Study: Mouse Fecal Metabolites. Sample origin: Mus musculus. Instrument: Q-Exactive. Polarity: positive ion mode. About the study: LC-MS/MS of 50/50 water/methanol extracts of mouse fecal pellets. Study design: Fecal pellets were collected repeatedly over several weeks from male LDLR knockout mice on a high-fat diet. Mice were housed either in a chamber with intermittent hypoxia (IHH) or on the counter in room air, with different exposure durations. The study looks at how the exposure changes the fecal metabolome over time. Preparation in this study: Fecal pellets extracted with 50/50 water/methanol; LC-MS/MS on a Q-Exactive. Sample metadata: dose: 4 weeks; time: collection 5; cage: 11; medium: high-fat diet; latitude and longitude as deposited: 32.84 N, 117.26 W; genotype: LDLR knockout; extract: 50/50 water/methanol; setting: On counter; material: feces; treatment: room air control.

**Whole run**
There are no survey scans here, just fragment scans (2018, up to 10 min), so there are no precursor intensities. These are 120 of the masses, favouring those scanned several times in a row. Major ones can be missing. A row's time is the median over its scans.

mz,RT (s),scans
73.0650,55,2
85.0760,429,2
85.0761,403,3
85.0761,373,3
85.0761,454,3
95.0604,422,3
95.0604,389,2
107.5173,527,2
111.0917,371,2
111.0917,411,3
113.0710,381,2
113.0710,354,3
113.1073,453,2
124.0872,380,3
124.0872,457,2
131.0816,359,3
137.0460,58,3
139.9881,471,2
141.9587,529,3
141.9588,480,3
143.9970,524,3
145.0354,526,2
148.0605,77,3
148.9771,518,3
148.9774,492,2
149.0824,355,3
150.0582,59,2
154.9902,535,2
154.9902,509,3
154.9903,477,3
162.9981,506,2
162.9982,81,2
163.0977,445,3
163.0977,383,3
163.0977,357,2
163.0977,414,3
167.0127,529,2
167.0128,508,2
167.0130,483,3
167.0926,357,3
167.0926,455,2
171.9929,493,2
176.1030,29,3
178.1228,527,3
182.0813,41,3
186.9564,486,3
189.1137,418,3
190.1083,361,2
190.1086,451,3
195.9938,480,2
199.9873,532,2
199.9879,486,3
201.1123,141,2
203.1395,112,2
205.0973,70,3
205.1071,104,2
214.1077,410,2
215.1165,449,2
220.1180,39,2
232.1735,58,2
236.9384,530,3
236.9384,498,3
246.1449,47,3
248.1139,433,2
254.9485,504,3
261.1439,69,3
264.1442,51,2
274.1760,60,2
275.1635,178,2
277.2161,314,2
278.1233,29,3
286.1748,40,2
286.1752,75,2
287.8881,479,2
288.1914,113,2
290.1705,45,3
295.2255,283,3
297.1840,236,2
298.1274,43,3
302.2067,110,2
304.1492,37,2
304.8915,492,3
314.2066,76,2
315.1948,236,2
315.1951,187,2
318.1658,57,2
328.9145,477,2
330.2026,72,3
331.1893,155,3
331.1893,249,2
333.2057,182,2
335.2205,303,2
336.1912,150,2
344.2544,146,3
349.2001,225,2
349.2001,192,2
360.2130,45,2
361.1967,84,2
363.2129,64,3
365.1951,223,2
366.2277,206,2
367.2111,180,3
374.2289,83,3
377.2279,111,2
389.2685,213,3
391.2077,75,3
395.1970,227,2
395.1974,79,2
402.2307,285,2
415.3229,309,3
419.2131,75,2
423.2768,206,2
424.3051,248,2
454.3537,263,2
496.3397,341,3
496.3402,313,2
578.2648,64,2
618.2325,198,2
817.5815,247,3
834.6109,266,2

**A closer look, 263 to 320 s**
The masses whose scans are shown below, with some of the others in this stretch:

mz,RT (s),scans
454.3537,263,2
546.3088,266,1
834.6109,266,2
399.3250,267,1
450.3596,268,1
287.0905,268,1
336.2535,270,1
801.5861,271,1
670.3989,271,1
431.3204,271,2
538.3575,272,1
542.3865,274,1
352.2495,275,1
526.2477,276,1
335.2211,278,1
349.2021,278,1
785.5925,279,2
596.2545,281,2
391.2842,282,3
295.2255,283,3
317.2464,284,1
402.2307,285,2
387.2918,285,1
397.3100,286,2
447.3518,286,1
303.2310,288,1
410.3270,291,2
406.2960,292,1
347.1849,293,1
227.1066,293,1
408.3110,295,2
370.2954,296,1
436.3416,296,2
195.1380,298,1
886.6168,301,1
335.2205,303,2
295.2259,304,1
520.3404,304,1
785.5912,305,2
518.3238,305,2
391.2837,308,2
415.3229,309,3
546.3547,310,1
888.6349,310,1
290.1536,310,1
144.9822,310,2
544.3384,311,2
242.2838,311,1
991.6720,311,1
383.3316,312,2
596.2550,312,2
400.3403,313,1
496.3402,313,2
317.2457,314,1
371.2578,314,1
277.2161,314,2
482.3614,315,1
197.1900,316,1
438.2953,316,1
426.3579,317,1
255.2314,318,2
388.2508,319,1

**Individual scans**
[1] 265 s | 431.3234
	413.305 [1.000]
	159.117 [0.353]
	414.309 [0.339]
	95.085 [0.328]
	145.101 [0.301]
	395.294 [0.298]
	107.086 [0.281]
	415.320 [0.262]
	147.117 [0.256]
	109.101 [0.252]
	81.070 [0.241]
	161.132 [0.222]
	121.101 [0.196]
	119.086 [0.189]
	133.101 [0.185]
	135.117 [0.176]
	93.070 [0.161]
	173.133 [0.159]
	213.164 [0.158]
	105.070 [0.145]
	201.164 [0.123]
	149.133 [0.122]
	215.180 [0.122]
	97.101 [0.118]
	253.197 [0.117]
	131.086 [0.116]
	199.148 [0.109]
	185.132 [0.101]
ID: By mass alone: 173.133 C13H17+, 161.132 C12H17+, 159.117 C12H15+, 149.133 C11H17+, 147.117 C11H15+, 145.101 C11H13+, 135.117 C10H15+, 133.101 C10H13+, 131.086 C10H11+, 119.086 C9H11+, 109.101 C8H13+, 107.086 C8H11+, 105.070 C8H9+, 97.101 C7H13+, 95.085 C7H11+, 93.070 C7H9+, 81.070 C6H9+. No formula scored well. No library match.

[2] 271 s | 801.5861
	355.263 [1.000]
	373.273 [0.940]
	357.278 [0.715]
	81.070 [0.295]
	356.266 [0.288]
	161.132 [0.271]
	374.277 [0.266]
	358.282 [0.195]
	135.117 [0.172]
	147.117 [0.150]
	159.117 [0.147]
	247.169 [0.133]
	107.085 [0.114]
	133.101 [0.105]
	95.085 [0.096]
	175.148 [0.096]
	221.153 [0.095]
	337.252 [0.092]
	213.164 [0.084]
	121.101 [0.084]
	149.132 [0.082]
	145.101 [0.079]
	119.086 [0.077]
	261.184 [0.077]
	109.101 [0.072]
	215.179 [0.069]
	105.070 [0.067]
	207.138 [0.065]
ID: By mass alone: 161.132 C12H17+, 159.117 C12H15+, 149.132 C11H17+, 147.117 C11H15+, 145.101 C11H13+, 135.117 C10H15+, 133.101 C10H13+, 119.086 C9H11+, 109.101 C8H13+, 107.085 C8H11+, 105.070 C8H9+, 95.085 C7H11+, 81.070 C6H9+. No formula scored well. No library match.

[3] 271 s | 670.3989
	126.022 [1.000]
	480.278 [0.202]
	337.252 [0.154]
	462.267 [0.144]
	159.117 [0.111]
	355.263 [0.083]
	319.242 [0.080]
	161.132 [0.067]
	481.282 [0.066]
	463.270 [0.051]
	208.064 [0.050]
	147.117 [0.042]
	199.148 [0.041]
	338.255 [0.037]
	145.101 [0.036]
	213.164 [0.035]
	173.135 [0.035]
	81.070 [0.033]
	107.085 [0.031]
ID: Tentative composition C35H60NO9S+. Confidence 0.72.
Peaks: 126.022 C2H8NO3S+; 147.117 C11H15+; 159.117 C12H15+; 161.132 C12H17+; 199.148 C15H19+; 208.064 C7H14NO4S+; 319.242 C24H31+; 337.252 C24H33O+; 355.263 C24H35O2+; 480.278 C26H42NO5S+

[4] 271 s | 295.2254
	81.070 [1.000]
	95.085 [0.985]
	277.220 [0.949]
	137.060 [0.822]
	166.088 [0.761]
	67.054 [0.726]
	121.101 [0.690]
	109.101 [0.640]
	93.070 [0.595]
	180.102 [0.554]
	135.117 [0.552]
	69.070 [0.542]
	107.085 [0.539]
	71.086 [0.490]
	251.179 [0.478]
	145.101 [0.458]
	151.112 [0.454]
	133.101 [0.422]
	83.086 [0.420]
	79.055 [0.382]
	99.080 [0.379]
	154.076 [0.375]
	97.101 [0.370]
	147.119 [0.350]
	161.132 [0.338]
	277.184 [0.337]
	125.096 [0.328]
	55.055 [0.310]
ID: By mass alone: 161.132 C12H17+, 135.117 C10H15+, 133.101 C10H13+, 109.101 C8H13+, 107.085 C8H11+, 97.101 C7H13+, 95.085 C7H11+, 93.070 C7H9+, 83.086 C6H11+, 81.070 C6H9+, 79.055 C6H7+, 71.086 C5H11+, 69.070 C5H9+, 67.054 C5H7+, 55.055 C4H7+. No formula scored well. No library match.

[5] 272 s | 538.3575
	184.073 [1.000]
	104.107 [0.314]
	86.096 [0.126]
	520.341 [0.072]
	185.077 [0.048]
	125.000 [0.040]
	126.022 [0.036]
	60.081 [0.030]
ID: By mass alone: 104.107 C5H14NO+, 86.096 C5H12N+. Commonly read as 104.107 (choline), though other structures fit. No formula scored well. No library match.

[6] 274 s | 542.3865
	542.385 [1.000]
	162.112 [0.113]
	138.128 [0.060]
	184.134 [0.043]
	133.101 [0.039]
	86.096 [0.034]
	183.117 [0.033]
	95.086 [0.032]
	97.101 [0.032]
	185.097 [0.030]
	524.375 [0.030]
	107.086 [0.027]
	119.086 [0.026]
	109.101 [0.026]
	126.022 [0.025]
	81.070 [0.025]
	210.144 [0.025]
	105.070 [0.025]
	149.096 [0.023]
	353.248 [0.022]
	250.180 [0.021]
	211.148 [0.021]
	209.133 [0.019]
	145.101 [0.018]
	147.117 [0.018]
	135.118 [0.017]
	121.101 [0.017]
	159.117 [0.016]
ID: Neutral losses: H2O to 524.375. Tentative formulas, best first: C30H56NO5S+ 0.55; C33H52NO5+ 0.44. The first would be C30H55NO5S as [M+H]+. Assuming C30H56NO5S+: peaks explained: 524.375 C30H54NO4S+, 250.180 C15H24NO2+, 211.148 C16H19+, 209.133 C16H17+, 185.097 C13H13O+, 184.134 C10H18NO2+, 183.117 C14H15+, 162.112 C7H16NO3+, 159.117 C12H15+, 149.096 C10H13O+, 147.117 C11H15+, 145.101 C11H13+, 138.128 C9H16N+, 133.101 C10H13+, 126.022 C2H8NO3S+, 119.086 C9H11+, 109.101 C8H13+, 107.086 C8H11+, 105.070 C8H9+, 97.101 C7H13+, 95.086 C7H11+, 86.096 C5H12N+, 81.070 C6H9+. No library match.

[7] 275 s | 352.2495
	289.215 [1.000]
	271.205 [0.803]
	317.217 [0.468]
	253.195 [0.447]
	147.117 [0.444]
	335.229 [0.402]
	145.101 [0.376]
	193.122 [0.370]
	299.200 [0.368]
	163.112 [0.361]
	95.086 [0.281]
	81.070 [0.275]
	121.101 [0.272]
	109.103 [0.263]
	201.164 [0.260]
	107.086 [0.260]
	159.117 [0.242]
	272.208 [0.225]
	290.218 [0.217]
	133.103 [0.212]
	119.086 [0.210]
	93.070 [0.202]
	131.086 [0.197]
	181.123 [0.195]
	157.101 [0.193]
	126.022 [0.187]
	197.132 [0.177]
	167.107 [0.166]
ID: Tentative composition C20H34NO4+. Confidence 0.72.
Peaks: 81.070 C6H9+; 93.070 C7H9+; 95.086 C7H11+; 107.086 C8H11+; 119.086 C9H11+; 131.086 C10H11+; 145.101 C11H13+; 147.117 C11H15+; 157.101 C12H13+; 159.117 C12H15+; 163.112 C11H15O+; 167.107 C10H15O2+; 181.123 C11H17O2+; 193.122 C12H17O2+; 201.164 C15H21+; 253.195 C19H25+; 271.205 C19H27O+; 289.215 C19H29O2+ loss of CH5NO2; 299.200 C20H27O2+ loss of 2 H2O + NH3

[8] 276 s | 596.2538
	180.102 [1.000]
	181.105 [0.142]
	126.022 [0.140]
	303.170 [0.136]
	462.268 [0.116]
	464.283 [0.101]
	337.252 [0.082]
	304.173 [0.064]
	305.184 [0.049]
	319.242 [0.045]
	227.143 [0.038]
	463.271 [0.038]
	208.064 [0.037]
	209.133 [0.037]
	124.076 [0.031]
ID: Tentative composition C26H46NO10S2+. Confidence 0.53.
Peaks: 126.022 C2H8NO3S+; 180.102 C10H14NO2+; 319.242 C24H31+; 337.252 C24H33O+; 464.283 C22H42NO9+

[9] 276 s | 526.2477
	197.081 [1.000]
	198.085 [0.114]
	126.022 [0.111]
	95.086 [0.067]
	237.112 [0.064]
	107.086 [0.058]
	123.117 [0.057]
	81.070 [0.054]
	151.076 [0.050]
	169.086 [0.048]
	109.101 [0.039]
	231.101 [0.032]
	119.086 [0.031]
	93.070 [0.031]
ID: By mass alone: 123.117 C9H15+, 107.086 C8H11+, 95.086 C7H11+, 81.070 C6H9+. No formula scored well. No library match.

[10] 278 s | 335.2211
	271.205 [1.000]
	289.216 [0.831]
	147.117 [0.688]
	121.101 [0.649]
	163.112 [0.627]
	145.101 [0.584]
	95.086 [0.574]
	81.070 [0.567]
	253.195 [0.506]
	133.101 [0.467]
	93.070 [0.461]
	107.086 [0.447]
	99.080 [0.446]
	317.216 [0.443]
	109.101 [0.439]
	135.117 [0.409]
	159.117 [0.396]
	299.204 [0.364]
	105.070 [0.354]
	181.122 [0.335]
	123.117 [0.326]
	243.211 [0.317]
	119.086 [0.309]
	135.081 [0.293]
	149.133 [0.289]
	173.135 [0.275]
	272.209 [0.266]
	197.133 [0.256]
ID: [M+H]+ of C20H30O4; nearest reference C=CC1(C)CC(O)C2(CCC3C(C)(C(=O)O)CCCC3(C)C2=O)C1, or a close isomer. Class: Organic oxygen compounds > Organooxygen compounds.
Peaks: 105.070 C8H9+; 107.086 C8H11+; 109.101 C8H13+; 119.086 C9H11+; 123.117 C9H15+; 133.101 C10H13+; 135.117 C10H15+; 145.101 C11H13+; 147.117 C11H15+; 149.133 C11H17+; 159.117 C12H15+; 163.112 C11H15O+; 243.211 C18H27+ loss of C2H4O4; 253.195 C19H25+; 271.205 C19H27O+ loss of CH2O2 + H2O; 289.216 C19H29O2+ loss of CH2O2

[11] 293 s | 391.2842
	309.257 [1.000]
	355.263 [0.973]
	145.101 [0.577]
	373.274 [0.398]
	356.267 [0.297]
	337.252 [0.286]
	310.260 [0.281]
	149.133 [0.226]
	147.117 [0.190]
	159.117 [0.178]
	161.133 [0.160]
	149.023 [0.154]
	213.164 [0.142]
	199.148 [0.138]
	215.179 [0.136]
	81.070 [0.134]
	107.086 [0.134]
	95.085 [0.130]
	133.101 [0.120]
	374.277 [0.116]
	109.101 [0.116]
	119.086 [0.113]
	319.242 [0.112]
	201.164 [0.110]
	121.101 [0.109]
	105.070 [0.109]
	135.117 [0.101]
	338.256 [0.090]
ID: [M+H]+, C24H38O4, CC(CCC(=O)O)C1CCC2C3CCC4CC(O)CCC4(C)C3CC(=O)C12C, 12-Ketolithocholic acid [level 2]. Belongs to Lipids and lipid-like molecules > Steroids and steroid derivatives.
Peaks: 81.070 C6H9+; 95.085 C7H11+; 105.070 C8H9+; 107.086 C8H11+; 109.101 C8H13+; 119.086 C9H11+; 133.101 C10H13+; 135.117 C10H15+; 145.101 C11H13+; 147.117 C11H15+; 149.133 C11H17+; 159.117 C12H15+; 161.133 C12H17+; 199.148 C15H19+; 201.164 C15H21+; 213.164 C16H21+; 215.179 C16H23+; 309.257 C23H33+; 319.242 C24H31+; 337.252 C24H33O+ loss of 3 H2O; 355.263 C24H35O2+ loss of 2 H2O; 373.274 C24H37O3+ loss of H2O

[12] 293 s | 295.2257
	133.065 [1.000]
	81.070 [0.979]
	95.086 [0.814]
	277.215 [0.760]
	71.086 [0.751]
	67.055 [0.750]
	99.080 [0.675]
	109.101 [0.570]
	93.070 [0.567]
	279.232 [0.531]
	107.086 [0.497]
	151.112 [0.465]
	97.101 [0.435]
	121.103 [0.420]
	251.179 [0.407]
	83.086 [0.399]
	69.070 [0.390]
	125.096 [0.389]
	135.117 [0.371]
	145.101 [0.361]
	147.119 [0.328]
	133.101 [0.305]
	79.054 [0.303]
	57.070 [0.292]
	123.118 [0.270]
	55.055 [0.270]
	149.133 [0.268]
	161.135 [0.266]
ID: Composition C18H31O3+; not identified further. Confidence 1.00.
Peaks: 55.055 C4H7+; 57.070 C4H9+; 67.055 C5H7+; 69.070 C5H9+; 71.086 C5H11+; 79.054 C6H7+; 81.070 C6H9+; 83.086 C6H11+; 93.070 C7H9+; 95.086 C7H11+; 97.101 C7H13+; 99.080 C6H11O+; 107.086 C8H11+; 109.101 C8H13+; 125.096 C8H13O+; 133.065 C9H9O+; 133.101 C10H13+; 135.117 C10H15+; 145.101 C11H13+; 149.133 C11H17+; 151.112 C10H15O+; 277.215 C18H29O2+ loss of H2O

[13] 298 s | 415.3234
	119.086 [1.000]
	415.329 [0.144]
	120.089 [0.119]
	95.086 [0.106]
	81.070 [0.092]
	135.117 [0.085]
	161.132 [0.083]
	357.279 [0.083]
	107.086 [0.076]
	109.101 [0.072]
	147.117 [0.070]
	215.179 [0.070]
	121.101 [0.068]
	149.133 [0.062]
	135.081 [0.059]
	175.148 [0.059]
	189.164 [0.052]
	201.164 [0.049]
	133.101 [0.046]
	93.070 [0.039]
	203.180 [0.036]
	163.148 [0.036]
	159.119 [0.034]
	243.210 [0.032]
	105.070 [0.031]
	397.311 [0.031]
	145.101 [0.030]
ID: Composition C27H43O3+; not identified further. Confidence 1.00. Class: Steroids and steroid derivatives.
Peaks: 81.070 C6H9+; 95.086 C7H11+; 107.086 C8H11+; 109.101 C8H13+; 119.086 C9H11+; 133.101 C10H13+; 135.081 C9H11O+; 135.117 C10H15+; 147.117 C11H15+; 149.133 C11H17+; 161.132 C12H17+; 175.148 C13H19+; 189.164 C14H21+; 201.164 C15H21+; 215.179 C16H23+; 357.279 C24H37O2+ loss of C3H6O

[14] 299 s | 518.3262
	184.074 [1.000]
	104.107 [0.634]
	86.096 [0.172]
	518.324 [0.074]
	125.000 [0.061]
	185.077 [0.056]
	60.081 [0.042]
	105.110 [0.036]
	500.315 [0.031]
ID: [M+H]+ of LPC 18:3, C26H48NO7P (rule-based lipid annotation).
Peaks: 60.081 C3H10N+; 86.096 C5H12N+; 104.107 C5H14NO+; 125.000 C2H6O4P+; 184.074 C5H15NO4P+; 518.324 C26H49NO7P+ (precursor)

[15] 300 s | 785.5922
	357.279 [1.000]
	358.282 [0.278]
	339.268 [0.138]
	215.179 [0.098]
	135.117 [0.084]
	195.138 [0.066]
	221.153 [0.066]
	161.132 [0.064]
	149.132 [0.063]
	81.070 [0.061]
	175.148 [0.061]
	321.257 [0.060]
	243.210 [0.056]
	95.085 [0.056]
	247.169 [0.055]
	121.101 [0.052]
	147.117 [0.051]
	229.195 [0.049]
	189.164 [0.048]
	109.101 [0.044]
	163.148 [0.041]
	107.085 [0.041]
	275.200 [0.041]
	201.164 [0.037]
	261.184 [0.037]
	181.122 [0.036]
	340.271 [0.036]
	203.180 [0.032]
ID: Composition C48H81O8+; not identified further. Confidence 1.00. Class: Steroids and steroid derivatives.
Peaks: 81.070 C6H9+; 95.085 C7H11+; 107.085 C8H11+; 109.101 C8H13+; 135.117 C10H15+; 147.117 C11H15+; 149.132 C11H17+; 161.132 C12H17+; 163.148 C12H19+; 175.148 C13H19+; 189.164 C14H21+; 195.138 C12H19O2+; 215.179 C16H23+; 221.153 C14H21O2+; 229.195 C17H25+; 243.210 C18H27+; 247.169 C16H23O2+; 275.200 C18H27O2+; 321.257 C24H33+; 339.268 C24H35O+; 357.279 C24H37O2+
Structure candidates for C24H40O4 [2M+H]+, most likely first: Deoxycholic acid, CC(CCC(=O)O)C1CCC2C3CCC4CC(O)CCC4(C)C3CC(O)C12C (0.19); ChenoDeoxyCholic acid, CC(CCC(=O)O)C1CCC2C3C(O)CC4CC(O)CCC4(C)C3CCC12C (0.17); Hyodeoxycholic acid, CC(CCC(=O)O)C1CCC2C3CC(O)C4CC(O)CCC4(C)C3CCC12C (0.15); 1beta,3alpha-Dihydroxy-5beta-cholan-24-oic Acid, CC(CCC(=O)O)C1CCC2C3CCC4CC(O)CC(O)C4(C)C3CCC12C (0.08); CC(CCC(=O)O)C1CCC2C3CCC4CC(O)CCC4(C)C3C(O)CC12C (0.08); other (0.33)

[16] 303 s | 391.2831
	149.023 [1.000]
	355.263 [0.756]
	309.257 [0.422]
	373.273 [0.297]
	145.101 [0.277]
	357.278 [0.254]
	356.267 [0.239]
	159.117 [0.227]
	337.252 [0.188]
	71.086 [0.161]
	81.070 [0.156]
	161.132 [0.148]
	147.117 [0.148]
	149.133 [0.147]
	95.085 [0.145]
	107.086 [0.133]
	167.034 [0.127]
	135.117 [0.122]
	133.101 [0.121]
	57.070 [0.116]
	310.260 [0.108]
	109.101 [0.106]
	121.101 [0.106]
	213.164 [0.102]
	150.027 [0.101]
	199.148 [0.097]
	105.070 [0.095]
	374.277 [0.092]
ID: Composition C24H39O4+; not identified further. Confidence 1.00. Class: Steroids and steroid derivatives.
Peaks: 57.070 C4H9+; 71.086 C5H11+; 81.070 C6H9+; 95.085 C7H11+; 105.070 C8H9+; 107.086 C8H11+; 109.101 C8H13+; 133.101 C10H13+; 135.117 C10H15+; 145.101 C11H13+; 147.117 C11H15+; 149.023 C8H5O3+; 149.133 C11H17+; 159.117 C12H15+; 161.132 C12H17+; 167.034 C8H7O4+; 199.148 C15H19+; 213.164 C16H21+; 309.257 C23H33+; 337.252 C24H33O+ loss of 3 H2O; 355.263 C24H35O2+ loss of 2 H2O; 373.273 C24H37O3+ loss of H2O

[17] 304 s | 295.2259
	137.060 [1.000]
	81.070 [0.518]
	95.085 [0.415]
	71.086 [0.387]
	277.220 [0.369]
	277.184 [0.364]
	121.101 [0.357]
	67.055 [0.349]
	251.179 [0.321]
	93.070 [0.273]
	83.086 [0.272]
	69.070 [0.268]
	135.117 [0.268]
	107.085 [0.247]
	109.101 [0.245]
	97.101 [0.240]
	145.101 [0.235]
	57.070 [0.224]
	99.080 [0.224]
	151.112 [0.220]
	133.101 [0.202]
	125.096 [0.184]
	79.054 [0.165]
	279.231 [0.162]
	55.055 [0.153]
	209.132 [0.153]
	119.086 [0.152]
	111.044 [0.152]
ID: Composition C18H31O3+; not identified further. Confidence 1.00.
Peaks: 55.055 C4H7+; 57.070 C4H9+; 67.055 C5H7+; 69.070 C5H9+; 71.086 C5H11+; 79.054 C6H7+; 81.070 C6H9+; 83.086 C6H11+; 93.070 C7H9+; 95.085 C7H11+; 97.101 C7H13+; 99.080 C6H11O+; 107.085 C8H11+; 109.101 C8H13+; 111.044 C6H7O2+; 119.086 C9H11+; 125.096 C8H13O+; 133.101 C10H13+; 135.117 C10H15+; 137.060 C8H9O2+; 145.101 C11H13+; 151.112 C10H15O+

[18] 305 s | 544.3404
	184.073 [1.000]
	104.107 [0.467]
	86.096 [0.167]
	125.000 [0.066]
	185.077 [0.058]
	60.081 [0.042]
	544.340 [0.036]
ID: LPC 20:4, C28H50NO7P, [M+H]+; lysophosphatidylcholine by its class-specific fragments.
Peaks: 60.081 C3H10N+; 86.096 C5H12N+; 104.107 C5H14NO+; 125.000 C2H6O4P+; 184.073 C5H15NO4P+; 544.340 C28H51NO7P+ (precursor)

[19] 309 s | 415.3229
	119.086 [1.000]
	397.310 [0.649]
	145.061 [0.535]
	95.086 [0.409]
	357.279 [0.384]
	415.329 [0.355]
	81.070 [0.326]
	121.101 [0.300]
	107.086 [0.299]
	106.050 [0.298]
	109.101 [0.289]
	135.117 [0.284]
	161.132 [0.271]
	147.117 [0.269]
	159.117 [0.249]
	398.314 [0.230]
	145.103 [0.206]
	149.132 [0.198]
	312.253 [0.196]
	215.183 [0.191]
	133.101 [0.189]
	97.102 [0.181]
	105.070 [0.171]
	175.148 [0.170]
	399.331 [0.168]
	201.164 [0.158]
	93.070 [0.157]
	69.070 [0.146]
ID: Composition C27H43O3+; not identified further. Confidence 1.00. Class: Steroids and steroid derivatives.
Peaks: 69.070 C5H9+; 81.070 C6H9+; 93.070 C7H9+; 95.086 C7H11+; 97.102 C7H13+; 105.070 C8H9+; 107.086 C8H11+; 109.101 C8H13+; 119.086 C9H11+; 133.101 C10H13+; 135.117 C10H15+; 147.117 C11H15+; 149.132 C11H17+; 159.117 C12H15+; 161.132 C12H17+; 175.148 C13H19+; 201.164 C15H21+; 357.279 C24H37O2+ loss of C3H6O; 397.310 C27H41O2+ loss of H2O

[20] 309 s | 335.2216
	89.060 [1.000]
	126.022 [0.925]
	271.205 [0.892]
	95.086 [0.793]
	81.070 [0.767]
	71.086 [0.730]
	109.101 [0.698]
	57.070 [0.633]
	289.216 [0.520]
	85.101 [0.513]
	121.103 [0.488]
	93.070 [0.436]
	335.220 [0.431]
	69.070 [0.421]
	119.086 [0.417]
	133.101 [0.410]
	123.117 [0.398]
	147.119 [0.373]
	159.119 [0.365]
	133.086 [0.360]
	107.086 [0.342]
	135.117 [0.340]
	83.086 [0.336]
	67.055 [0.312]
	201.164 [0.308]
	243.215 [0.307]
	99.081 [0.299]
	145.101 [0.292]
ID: Composition C20H31O4+; not identified further. This scan alone may not settle the call. Confidence 0.97.
Peaks: 57.070 C4H9+; 67.055 C5H7+; 69.070 C5H9+; 71.086 C5H11+; 81.070 C6H9+; 83.086 C6H11+; 85.101 C6H13+; 93.070 C7H9+; 95.086 C7H11+; 99.081 C6H11O+; 107.086 C8H11+; 109.101 C8H13+; 119.086 C9H11+; 123.117 C9H15+; 133.101 C10H13+; 135.117 C10H15+; 145.101 C11H13+; 201.164 C15H21+; 271.205 C19H27O+ loss of CH2O2 + H2O; 289.216 C19H29O2+ loss of CH2O2; 335.220 C20H31O4+ (precursor)
Structure candidates for C20H30O4 [M+H]+, most likely first: CC1(C(=O)O)CCCC2(C)C3CC4OC(C)(C)C4(O)C=C3CCC12 (0.06); CC(C)C1=CC23CCC4C(C)(C(=O)O)CCCC4(C)C2CC1OO3 (0.03); 9,13-Epidioxy-8(14)-abieten-18-oic acid, CC(C)C12C=C3CCC4C(C)(C(=O)O)CCCC4(C)C3(CC1)OO2 (0.03); other (0.88)

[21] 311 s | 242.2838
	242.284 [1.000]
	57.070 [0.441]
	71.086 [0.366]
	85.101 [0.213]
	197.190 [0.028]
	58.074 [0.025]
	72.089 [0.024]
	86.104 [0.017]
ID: Composition C16H36N+; not identified further. Confidence 1.00. Class: Organonitrogen compounds.
Peaks: 57.070 C4H9+; 71.086 C5H11+; 85.101 C6H13+; 242.284 C16H36N+ (precursor)

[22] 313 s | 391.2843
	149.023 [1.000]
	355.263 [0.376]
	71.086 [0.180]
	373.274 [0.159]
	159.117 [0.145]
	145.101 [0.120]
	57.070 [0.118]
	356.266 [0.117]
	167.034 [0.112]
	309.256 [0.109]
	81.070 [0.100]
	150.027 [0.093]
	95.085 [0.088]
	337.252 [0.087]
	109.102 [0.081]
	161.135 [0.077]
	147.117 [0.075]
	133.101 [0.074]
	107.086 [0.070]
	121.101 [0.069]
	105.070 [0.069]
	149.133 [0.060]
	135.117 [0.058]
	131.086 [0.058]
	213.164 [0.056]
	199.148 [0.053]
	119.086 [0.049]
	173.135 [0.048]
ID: Composition C24H39O4+; not identified further. Confidence 1.00. Class: Steroids and steroid derivatives.
Peaks: 57.070 C4H9+; 71.086 C5H11+; 81.070 C6H9+; 95.085 C7H11+; 105.070 C8H9+; 107.086 C8H11+; 119.086 C9H11+; 131.086 C10H11+; 133.101 C10H13+; 135.117 C10H15+; 145.101 C11H13+; 147.117 C11H15+; 149.023 C8H5O3+; 149.133 C11H17+; 159.117 C12H15+; 167.034 C8H7O4+; 199.148 C15H19+; 213.164 C16H21+; 309.256 C23H33+; 337.252 C24H33O+ loss of 3 H2O; 355.263 C24H35O2+ loss of 2 H2O; 373.274 C24H37O3+ loss of H2O

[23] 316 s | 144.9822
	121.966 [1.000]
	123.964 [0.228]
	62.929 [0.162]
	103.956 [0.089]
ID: Likely inorganic or metal-containing ion. Confidence 0.80.

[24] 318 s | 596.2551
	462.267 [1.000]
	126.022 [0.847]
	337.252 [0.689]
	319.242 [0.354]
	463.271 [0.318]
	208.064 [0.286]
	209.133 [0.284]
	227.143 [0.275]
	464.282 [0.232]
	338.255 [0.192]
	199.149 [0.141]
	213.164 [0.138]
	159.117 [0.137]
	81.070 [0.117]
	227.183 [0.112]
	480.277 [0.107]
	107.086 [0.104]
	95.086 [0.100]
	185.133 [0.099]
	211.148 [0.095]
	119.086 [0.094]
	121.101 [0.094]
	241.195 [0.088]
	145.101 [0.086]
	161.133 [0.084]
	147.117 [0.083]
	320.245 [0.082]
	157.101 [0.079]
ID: [M+H]+ of C26H45NO10S2; a weak lead is 3-Sulfocholyltaurine, CC(CCC(=O)NCCS(=O)(=O)O)C1CCC2C3C(O)CC4CC(OS(=O)(=O)O)CCC4(C)C3CC(O)C12C or something close to it. Confidence 0.52. Class: Steroids and steroid derivatives.
Peaks: 81.070 C6H9+; 95.086 C7H11+; 107.086 C8H11+; 119.086 C9H11+; 126.022 C2H8NO3S+; 145.101 C11H13+; 147.117 C11H15+; 157.101 C12H13+; 159.117 C12H15+; 161.133 C12H17+; 185.133 C14H17+; 199.149 C15H19+; 208.064 C7H14NO4S+; 209.133 C16H17+; 211.148 C16H19+; 213.164 C16H21+; 227.143 C16H19O+; 227.183 C14H27S+; 241.195 C18H25+; 319.242 C24H31+; 337.252 C24H33O+; 462.267 C22H40NO9+; 480.277 C22H42NO10+
Structure candidates for C26H45NO10S2 [M+H]+, most likely first: 3-Sulfocholyltaurine, CC(CCC(=O)NCCS(=O)(=O)O)C1CCC2C3C(O)CC4CC(OS(=O)(=O)O)CCC4(C)C3CC(O)C12C (0.40); CC(CCC(=O)NCCS(=O)(=O)O)C1CCC2C3C(OS(=O)(=O)O)CC4CC(O)CCC4(C)C3CC(O)C12C (0.13); CC(CCC(=O)NCCS(=O)(=O)O)C1CCC2C3C(OS(=O)(=O)O)C(O)C4CC(O)CCC4(C)C3CCC12C (0.06); other (0.41)

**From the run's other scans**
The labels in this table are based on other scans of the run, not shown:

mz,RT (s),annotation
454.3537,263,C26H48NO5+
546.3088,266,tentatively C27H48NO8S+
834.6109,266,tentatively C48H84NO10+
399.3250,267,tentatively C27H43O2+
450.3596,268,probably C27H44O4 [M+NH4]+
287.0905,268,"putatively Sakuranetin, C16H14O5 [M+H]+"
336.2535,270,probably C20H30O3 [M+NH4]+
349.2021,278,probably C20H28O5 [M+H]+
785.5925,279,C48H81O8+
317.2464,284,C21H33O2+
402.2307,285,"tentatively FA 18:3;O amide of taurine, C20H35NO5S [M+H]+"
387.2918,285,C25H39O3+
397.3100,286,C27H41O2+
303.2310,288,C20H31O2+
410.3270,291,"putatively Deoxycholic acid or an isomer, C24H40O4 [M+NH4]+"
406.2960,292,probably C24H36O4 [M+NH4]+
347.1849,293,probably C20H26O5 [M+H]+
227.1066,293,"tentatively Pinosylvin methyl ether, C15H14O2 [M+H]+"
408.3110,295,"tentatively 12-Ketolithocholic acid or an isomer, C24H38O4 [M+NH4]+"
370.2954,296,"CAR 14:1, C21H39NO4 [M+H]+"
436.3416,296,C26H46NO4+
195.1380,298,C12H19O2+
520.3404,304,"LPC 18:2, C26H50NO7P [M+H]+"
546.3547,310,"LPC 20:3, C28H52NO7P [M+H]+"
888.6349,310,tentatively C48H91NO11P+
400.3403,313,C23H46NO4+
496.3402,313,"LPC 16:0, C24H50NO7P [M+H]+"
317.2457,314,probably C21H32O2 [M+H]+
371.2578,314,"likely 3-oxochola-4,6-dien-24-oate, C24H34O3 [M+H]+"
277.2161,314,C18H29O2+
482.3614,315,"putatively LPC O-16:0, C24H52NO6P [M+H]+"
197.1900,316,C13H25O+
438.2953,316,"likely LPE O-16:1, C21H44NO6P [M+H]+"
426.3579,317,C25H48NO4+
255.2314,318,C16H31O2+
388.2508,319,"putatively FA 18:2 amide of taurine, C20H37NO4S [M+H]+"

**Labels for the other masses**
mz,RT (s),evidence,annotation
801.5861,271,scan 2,not assigned
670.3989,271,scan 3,tentatively C35H60NO9S+
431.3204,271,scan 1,not assigned
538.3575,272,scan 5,not assigned
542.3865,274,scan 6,not assigned
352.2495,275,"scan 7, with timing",probably [M+NH4]+ of the molecule that gives 335.2211 (C20H30O4)
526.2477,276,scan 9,not assigned
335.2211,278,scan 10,"tentatively C=CC1(C)CC(O)C2(CCC3C(C)(C(=O)O)CCCC3(C)C2=O)C1 or an isomer, C20H30O4 [M+H]+"
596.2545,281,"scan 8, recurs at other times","tentatively C26H46NO10S2+ (perhaps background, or a peak's tail)"
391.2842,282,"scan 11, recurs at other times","putatively 12-Ketolithocholic acid, C24H38O4 [M+H]+ (perhaps background, or a peak's tail)"
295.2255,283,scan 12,C18H31O3+
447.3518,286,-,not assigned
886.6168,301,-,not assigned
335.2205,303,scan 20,probably C20H31O4+
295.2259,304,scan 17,C18H31O3+
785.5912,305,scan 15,C48H81O8+
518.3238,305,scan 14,"LPC 18:3, C26H48NO7P [M+H]+"
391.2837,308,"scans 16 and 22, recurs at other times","C24H39O4+ (perhaps background, or a peak's tail)"
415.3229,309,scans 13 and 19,C27H43O3+
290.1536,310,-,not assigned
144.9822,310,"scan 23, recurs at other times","probably an inorganic or metal-containing ion (perhaps background, or a peak's tail)"
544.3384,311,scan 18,"LPC 20:4, C28H50NO7P [M+H]+"
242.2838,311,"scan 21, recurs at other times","C16H36N+ (perhaps background, or a peak's tail)"
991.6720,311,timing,probably [2M+H]+ of the molecule that gives 496.3402 (LPC 16:0)
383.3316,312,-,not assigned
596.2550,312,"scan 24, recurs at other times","tentatively 3-Sulfocholyltaurine or an isomer, C26H45NO10S2 [M+H]+ (perhaps background, or a peak's tail)"

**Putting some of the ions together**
- At 278 s, 2 masses probably come from one molecule, tentatively C=CC1(C)CC(O)C2(CCC3C(C)(C(=O)O)CCCC3(C)C2=O)C1 or an isomer (C20H30O4): 335.2211 [M+H]+ and 352.2495 [M+NH4]+.
- At 313 s, 2 masses probably come from one molecule, LPC 16:0 (C24H50NO7P): 496.3402 [M+H]+ and 991.6720 [2M+H]+.